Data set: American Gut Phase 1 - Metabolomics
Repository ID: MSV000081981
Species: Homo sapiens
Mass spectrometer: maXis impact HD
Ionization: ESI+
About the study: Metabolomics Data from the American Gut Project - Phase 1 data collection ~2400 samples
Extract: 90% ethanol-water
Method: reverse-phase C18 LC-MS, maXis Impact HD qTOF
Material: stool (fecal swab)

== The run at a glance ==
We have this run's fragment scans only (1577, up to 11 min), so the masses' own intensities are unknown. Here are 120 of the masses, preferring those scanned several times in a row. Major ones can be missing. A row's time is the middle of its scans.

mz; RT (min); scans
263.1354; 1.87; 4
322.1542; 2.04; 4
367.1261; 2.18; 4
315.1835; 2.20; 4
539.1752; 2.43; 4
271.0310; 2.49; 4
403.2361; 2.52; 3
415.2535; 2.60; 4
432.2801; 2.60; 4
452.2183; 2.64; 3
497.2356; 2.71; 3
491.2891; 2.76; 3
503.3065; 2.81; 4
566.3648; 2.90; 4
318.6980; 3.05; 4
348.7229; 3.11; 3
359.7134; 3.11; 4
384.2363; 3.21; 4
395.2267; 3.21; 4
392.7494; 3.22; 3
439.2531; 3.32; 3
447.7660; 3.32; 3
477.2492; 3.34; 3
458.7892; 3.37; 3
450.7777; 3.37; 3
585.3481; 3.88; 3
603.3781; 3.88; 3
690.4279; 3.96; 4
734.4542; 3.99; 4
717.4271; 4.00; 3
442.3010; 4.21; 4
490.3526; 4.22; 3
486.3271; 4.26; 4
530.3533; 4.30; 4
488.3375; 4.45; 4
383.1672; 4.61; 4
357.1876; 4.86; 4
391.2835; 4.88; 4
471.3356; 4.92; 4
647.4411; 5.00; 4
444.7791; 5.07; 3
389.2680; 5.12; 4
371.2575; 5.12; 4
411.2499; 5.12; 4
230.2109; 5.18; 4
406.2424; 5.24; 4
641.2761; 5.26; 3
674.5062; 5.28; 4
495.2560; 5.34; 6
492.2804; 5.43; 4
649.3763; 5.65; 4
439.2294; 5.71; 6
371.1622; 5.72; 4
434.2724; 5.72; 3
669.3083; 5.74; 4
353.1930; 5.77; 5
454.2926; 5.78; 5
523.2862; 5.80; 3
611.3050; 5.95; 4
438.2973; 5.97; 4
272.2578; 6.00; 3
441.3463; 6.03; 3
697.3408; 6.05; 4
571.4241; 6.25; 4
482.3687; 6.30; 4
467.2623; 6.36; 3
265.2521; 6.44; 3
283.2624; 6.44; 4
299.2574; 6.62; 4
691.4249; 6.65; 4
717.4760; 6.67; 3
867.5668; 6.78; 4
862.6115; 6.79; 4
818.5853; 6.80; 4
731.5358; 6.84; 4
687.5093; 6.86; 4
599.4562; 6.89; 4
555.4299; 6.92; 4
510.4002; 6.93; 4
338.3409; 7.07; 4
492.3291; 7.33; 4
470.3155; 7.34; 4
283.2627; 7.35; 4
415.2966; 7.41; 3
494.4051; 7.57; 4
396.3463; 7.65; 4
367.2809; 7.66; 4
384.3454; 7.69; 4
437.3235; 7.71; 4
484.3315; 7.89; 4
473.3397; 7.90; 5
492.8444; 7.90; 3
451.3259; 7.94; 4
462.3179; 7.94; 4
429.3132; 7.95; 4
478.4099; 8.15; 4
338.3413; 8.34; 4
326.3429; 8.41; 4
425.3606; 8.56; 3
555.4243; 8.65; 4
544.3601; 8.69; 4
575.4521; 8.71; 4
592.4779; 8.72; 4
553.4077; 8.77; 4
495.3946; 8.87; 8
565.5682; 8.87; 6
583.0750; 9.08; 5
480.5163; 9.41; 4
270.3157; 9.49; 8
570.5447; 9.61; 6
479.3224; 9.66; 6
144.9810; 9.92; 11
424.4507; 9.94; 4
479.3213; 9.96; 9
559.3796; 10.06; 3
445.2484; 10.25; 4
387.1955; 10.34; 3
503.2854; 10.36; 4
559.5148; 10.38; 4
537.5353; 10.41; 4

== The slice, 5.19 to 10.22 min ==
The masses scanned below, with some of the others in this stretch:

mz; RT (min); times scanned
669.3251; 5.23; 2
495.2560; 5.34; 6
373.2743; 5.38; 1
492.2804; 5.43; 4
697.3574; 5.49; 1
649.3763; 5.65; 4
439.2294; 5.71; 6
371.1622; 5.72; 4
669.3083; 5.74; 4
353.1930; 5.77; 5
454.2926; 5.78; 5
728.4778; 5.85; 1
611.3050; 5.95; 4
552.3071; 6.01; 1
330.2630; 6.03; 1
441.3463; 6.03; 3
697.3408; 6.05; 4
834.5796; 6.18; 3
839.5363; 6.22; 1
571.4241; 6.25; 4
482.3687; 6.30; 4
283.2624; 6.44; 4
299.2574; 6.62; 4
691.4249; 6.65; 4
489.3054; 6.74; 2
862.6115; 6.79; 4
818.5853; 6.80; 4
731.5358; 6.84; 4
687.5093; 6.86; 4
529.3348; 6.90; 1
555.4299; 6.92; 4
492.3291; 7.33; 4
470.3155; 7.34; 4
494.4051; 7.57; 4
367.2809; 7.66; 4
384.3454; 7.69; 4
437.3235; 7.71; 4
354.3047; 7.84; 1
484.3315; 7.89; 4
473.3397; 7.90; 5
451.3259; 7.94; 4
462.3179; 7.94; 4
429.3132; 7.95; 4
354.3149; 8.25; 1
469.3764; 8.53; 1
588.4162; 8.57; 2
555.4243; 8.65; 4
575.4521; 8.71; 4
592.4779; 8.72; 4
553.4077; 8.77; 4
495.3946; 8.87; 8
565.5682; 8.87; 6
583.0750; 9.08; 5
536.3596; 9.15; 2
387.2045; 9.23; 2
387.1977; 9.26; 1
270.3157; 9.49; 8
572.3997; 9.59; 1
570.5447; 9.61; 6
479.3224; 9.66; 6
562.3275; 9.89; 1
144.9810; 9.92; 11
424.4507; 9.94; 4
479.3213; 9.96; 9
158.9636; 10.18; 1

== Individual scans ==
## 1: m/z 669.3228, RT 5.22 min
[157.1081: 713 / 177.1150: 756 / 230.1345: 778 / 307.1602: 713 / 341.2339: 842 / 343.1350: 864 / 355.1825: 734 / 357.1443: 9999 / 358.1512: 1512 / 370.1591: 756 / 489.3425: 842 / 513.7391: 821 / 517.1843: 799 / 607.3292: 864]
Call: C36H43FN8O2P+ fits the precursor's mass; [M+H]+ of C36H42FN8O2P. Structure not assigned.

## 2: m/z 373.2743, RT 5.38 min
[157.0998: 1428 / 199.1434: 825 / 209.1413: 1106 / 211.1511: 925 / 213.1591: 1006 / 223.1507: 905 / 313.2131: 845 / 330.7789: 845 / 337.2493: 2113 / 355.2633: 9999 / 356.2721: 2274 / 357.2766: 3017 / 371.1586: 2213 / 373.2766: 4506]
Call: The ion is C24H37O3+. (p = 0.99)

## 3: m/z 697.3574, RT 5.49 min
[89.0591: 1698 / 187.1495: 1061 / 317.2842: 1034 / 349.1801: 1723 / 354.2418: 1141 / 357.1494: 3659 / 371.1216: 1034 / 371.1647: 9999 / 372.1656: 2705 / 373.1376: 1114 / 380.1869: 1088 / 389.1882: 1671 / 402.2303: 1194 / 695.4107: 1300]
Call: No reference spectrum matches. Formula: undetermined. Small ions: 89.0591 C4H9O2+.

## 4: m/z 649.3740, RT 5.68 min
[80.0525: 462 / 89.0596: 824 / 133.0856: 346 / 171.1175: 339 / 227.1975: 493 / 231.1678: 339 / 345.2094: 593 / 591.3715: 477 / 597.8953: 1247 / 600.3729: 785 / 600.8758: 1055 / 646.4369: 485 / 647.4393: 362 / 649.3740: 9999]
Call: Tentative composition C30H58NaO13+. A better scan would help confirm this.

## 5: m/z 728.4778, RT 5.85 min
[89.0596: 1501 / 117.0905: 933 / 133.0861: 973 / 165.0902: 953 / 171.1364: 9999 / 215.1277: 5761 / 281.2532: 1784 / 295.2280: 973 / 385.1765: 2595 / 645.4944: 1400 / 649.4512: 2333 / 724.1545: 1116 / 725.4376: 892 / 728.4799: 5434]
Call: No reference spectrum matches. Formula: undetermined. Small ions: 133.0861 C6H13O3+, 89.0596 C4H9O2+.

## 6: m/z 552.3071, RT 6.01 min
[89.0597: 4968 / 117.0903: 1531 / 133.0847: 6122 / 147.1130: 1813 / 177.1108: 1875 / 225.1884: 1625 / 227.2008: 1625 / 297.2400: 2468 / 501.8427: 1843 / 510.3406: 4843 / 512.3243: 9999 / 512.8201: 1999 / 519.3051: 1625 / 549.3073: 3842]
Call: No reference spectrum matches. Formula: undetermined. Small ions: 89.0597 C4H9O2+.

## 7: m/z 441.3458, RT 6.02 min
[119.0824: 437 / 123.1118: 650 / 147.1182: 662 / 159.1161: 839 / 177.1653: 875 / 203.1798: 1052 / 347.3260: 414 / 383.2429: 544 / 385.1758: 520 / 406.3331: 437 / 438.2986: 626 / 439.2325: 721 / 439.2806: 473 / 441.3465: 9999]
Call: Tentative composition C28H45N2O2+. A better scan would help confirm this.

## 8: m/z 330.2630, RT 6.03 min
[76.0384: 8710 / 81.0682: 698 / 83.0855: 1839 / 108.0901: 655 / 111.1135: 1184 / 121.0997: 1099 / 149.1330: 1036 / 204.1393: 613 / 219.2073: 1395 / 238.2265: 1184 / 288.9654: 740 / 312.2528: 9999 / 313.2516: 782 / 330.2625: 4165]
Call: [M+H]+ of C18H35NO4; a weak lead is 3-hydroxyhexadecanoyl glycine, CCCCCCCCCCCCCC(O)CC(=O)NCC(=O)O or something close to it. A better scan would help confirm this. (p = 0.54).
Chance of each structure for C18H35NO4 [M+H]+:
3-hydroxyhexadecanoyl glycine, CCCCCCCCCCCCCC(O)CC(=O)NCC(=O)O, p=0.19
something else, p=0.81

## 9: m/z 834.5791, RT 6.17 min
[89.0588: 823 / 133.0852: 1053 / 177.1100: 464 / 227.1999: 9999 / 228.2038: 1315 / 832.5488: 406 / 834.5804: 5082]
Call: [M+NH4]+ of C40H80O16; probably CCCCCCCCCCCC(=O)OCCOCCOCCOCCOCCOCCOCCOCCOCCOCCOCCOCCOCCOCCO or a near isomer. (p = 0.76)

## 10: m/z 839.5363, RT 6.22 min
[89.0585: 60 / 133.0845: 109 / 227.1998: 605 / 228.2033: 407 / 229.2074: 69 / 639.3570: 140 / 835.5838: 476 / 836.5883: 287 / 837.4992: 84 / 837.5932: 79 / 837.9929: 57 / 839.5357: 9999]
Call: Comes out with scan 9, and together they fit one molecule, C40H80O16, as [M+NH4]+ there and [M+Na]+ here. [M+Na]+ of C40H80O16; a weak lead is CCCCCCCCCCCC(=O)OCCOCCOCCOCCOCCOCCOCCOCCOCCOCCOCCOCCOCCOCCO or something close to it.

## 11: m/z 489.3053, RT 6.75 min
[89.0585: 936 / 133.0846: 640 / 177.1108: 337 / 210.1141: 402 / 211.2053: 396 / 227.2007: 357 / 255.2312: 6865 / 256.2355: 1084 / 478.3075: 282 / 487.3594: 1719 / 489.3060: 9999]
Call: Tentative composition C25H45O9+. This spectrum alone may not be enough to confirm it. (p = 0.72)

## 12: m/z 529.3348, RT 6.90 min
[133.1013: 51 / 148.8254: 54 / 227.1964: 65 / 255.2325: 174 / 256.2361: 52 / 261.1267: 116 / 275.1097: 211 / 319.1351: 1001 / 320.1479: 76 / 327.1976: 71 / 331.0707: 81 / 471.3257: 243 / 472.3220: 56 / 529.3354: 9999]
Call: Likely formula C26H50O9 ([M+Na]+, ion C26H50NaO9+). (p = 0.95).
Chance of each structure for C26H50O9 [M+Na]+:
CCCCCCCCCCCCCC(=O)OCCOCCOCCOCCOCCOCC(=O)O (in silico), p=0.21
something else, p=0.79

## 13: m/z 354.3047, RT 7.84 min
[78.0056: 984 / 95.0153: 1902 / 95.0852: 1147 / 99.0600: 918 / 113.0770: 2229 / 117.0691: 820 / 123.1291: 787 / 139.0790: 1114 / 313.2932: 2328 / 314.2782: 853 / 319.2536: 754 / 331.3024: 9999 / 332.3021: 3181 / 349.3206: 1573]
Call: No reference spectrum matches. Formula: undetermined. Small ions: 117.0691 C9H9+, 95.0852 C7H11+.

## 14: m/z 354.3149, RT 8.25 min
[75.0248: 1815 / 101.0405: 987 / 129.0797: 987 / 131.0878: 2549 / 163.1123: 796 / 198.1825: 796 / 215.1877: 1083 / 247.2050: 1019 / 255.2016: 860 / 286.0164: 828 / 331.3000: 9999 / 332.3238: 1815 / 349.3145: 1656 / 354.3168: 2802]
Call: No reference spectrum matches. Formula: undetermined.

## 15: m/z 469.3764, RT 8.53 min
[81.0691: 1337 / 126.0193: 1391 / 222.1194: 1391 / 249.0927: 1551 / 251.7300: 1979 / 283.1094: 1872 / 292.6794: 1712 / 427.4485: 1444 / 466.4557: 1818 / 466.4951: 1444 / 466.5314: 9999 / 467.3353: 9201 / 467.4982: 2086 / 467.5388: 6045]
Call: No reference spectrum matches. Formula: undetermined. Small ions: 126.0193 C5H4NO3+, 81.0691 C6H9+.

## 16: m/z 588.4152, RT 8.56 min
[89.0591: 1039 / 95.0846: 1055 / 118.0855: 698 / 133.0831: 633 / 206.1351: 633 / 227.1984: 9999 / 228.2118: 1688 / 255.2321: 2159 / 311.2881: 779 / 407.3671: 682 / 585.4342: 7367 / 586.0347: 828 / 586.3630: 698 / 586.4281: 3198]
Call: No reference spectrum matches. Formula: undetermined. Small ions: 118.0855 C5H12NO2+, 95.0846 C7H11+, 89.0591 C4H9O2+.

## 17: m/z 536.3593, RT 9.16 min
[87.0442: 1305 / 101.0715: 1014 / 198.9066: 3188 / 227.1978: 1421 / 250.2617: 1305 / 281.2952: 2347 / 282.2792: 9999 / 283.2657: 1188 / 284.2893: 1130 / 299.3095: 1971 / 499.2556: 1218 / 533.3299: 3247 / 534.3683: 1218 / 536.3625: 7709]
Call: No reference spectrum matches. Formula: undetermined. Small ions: 101.0715 C4H9N2O+, 87.0442 C4H7O2+.

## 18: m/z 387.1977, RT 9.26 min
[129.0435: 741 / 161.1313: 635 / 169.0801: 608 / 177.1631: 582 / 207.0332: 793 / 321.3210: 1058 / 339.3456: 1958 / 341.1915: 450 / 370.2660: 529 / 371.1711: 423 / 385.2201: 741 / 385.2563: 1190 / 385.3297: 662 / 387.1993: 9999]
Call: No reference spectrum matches. Formula: undetermined. Precursor loses CH2O2 to 341.1915. Small ions: 161.1313 C12H17+.

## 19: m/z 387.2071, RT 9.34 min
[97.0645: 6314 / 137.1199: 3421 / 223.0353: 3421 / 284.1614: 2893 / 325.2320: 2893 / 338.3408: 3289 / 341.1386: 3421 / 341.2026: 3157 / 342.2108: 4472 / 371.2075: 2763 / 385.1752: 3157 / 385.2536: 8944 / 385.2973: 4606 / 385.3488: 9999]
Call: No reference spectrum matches. Formula: undetermined. Precursor loses CH2O2 to 341.2026.

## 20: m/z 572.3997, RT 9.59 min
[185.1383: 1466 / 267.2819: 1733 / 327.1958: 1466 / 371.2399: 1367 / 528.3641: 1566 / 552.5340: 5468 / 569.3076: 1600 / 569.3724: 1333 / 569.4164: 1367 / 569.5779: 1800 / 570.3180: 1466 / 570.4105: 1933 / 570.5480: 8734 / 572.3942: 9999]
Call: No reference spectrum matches. Formula: undetermined.

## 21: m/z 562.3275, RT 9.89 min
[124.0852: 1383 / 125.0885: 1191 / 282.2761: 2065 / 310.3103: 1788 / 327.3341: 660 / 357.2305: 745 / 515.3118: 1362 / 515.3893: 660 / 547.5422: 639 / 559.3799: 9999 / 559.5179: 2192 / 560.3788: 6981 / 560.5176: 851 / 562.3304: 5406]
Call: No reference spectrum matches. Formula: undetermined.

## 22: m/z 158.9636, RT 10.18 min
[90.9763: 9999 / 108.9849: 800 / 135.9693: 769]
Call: Reads as salt cluster ion. (p = 0.80)

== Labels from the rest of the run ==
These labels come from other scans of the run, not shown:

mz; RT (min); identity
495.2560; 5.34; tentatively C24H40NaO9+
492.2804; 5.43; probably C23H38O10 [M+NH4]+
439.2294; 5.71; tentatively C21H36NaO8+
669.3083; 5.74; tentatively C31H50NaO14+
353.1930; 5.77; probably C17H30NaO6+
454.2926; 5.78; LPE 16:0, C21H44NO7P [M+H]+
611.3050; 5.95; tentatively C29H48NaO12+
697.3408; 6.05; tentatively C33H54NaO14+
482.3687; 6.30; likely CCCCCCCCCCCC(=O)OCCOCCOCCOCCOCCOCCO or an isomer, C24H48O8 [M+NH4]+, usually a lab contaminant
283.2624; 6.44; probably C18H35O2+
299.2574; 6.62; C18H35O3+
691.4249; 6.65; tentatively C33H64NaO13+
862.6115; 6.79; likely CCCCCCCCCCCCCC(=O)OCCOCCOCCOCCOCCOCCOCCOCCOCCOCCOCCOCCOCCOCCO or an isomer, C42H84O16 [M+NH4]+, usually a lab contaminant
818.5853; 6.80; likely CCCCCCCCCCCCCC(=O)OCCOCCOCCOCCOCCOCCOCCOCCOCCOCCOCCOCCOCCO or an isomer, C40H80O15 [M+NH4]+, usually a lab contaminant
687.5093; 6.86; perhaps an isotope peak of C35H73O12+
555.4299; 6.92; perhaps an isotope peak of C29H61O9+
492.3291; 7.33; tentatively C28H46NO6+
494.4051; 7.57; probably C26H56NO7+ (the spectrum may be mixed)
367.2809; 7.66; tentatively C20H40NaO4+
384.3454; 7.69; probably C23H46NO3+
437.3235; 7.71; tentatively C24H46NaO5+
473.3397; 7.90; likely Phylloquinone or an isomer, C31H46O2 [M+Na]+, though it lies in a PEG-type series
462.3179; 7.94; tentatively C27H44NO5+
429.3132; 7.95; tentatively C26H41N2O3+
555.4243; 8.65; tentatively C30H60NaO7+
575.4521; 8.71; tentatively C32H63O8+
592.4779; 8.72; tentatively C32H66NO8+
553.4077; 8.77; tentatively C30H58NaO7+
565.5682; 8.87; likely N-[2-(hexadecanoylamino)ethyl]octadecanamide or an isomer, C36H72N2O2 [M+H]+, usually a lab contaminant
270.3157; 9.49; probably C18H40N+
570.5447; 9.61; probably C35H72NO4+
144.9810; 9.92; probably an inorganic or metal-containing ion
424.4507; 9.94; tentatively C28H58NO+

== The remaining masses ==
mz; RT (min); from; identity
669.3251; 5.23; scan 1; probably C36H42FN8O2P [M+H]+
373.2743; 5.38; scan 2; C24H37O3+
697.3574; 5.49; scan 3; no label
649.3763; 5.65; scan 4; tentatively C30H58NaO13+
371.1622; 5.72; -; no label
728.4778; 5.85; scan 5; no label
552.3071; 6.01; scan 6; no label
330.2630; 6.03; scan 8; tentatively 3-hydroxyhexadecanoyl glycine or an isomer, C18H35NO4 [M+H]+
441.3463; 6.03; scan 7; tentatively C28H45N2O2+
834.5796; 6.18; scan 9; likely CCCCCCCCCCCC(=O)OCCOCCOCCOCCOCCOCCOCCOCCOCCOCCOCCOCCOCCOCCO or an isomer, C40H80O16 [M+NH4]+, usually a lab contaminant
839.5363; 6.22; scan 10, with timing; probably [M+Na]+ of the molecule that gives 834.5796 (C40H80O16), usually a lab contaminant
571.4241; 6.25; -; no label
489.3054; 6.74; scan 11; tentatively C25H45O9+
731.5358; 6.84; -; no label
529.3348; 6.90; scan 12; probably C26H50O9 [M+Na]+
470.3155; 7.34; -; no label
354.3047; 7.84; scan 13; no label
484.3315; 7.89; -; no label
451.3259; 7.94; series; probably a PEG-type polymer or detergent, in a series with steps of C2H4O
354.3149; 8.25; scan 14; no label
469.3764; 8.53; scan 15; no label
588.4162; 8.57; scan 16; no label
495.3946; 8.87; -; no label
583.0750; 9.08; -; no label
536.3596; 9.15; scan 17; no label
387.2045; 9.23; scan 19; no label
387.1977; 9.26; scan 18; no label
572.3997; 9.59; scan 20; no label
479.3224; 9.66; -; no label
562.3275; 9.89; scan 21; no label
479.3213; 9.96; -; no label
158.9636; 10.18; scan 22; probably a salt cluster ion

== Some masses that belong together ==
- At 6.18 min, 2 masses probably come from one molecule, likely CCCCCCCCCCCC(=O)OCCOCCOCCOCCOCCOCCOCCOCCOCCOCCOCCOCCOCCOCCO or an isomer (C40H80O16), usually a lab contaminant: 834.5796 [M+NH4]+ and 839.5363 [M+Na]+.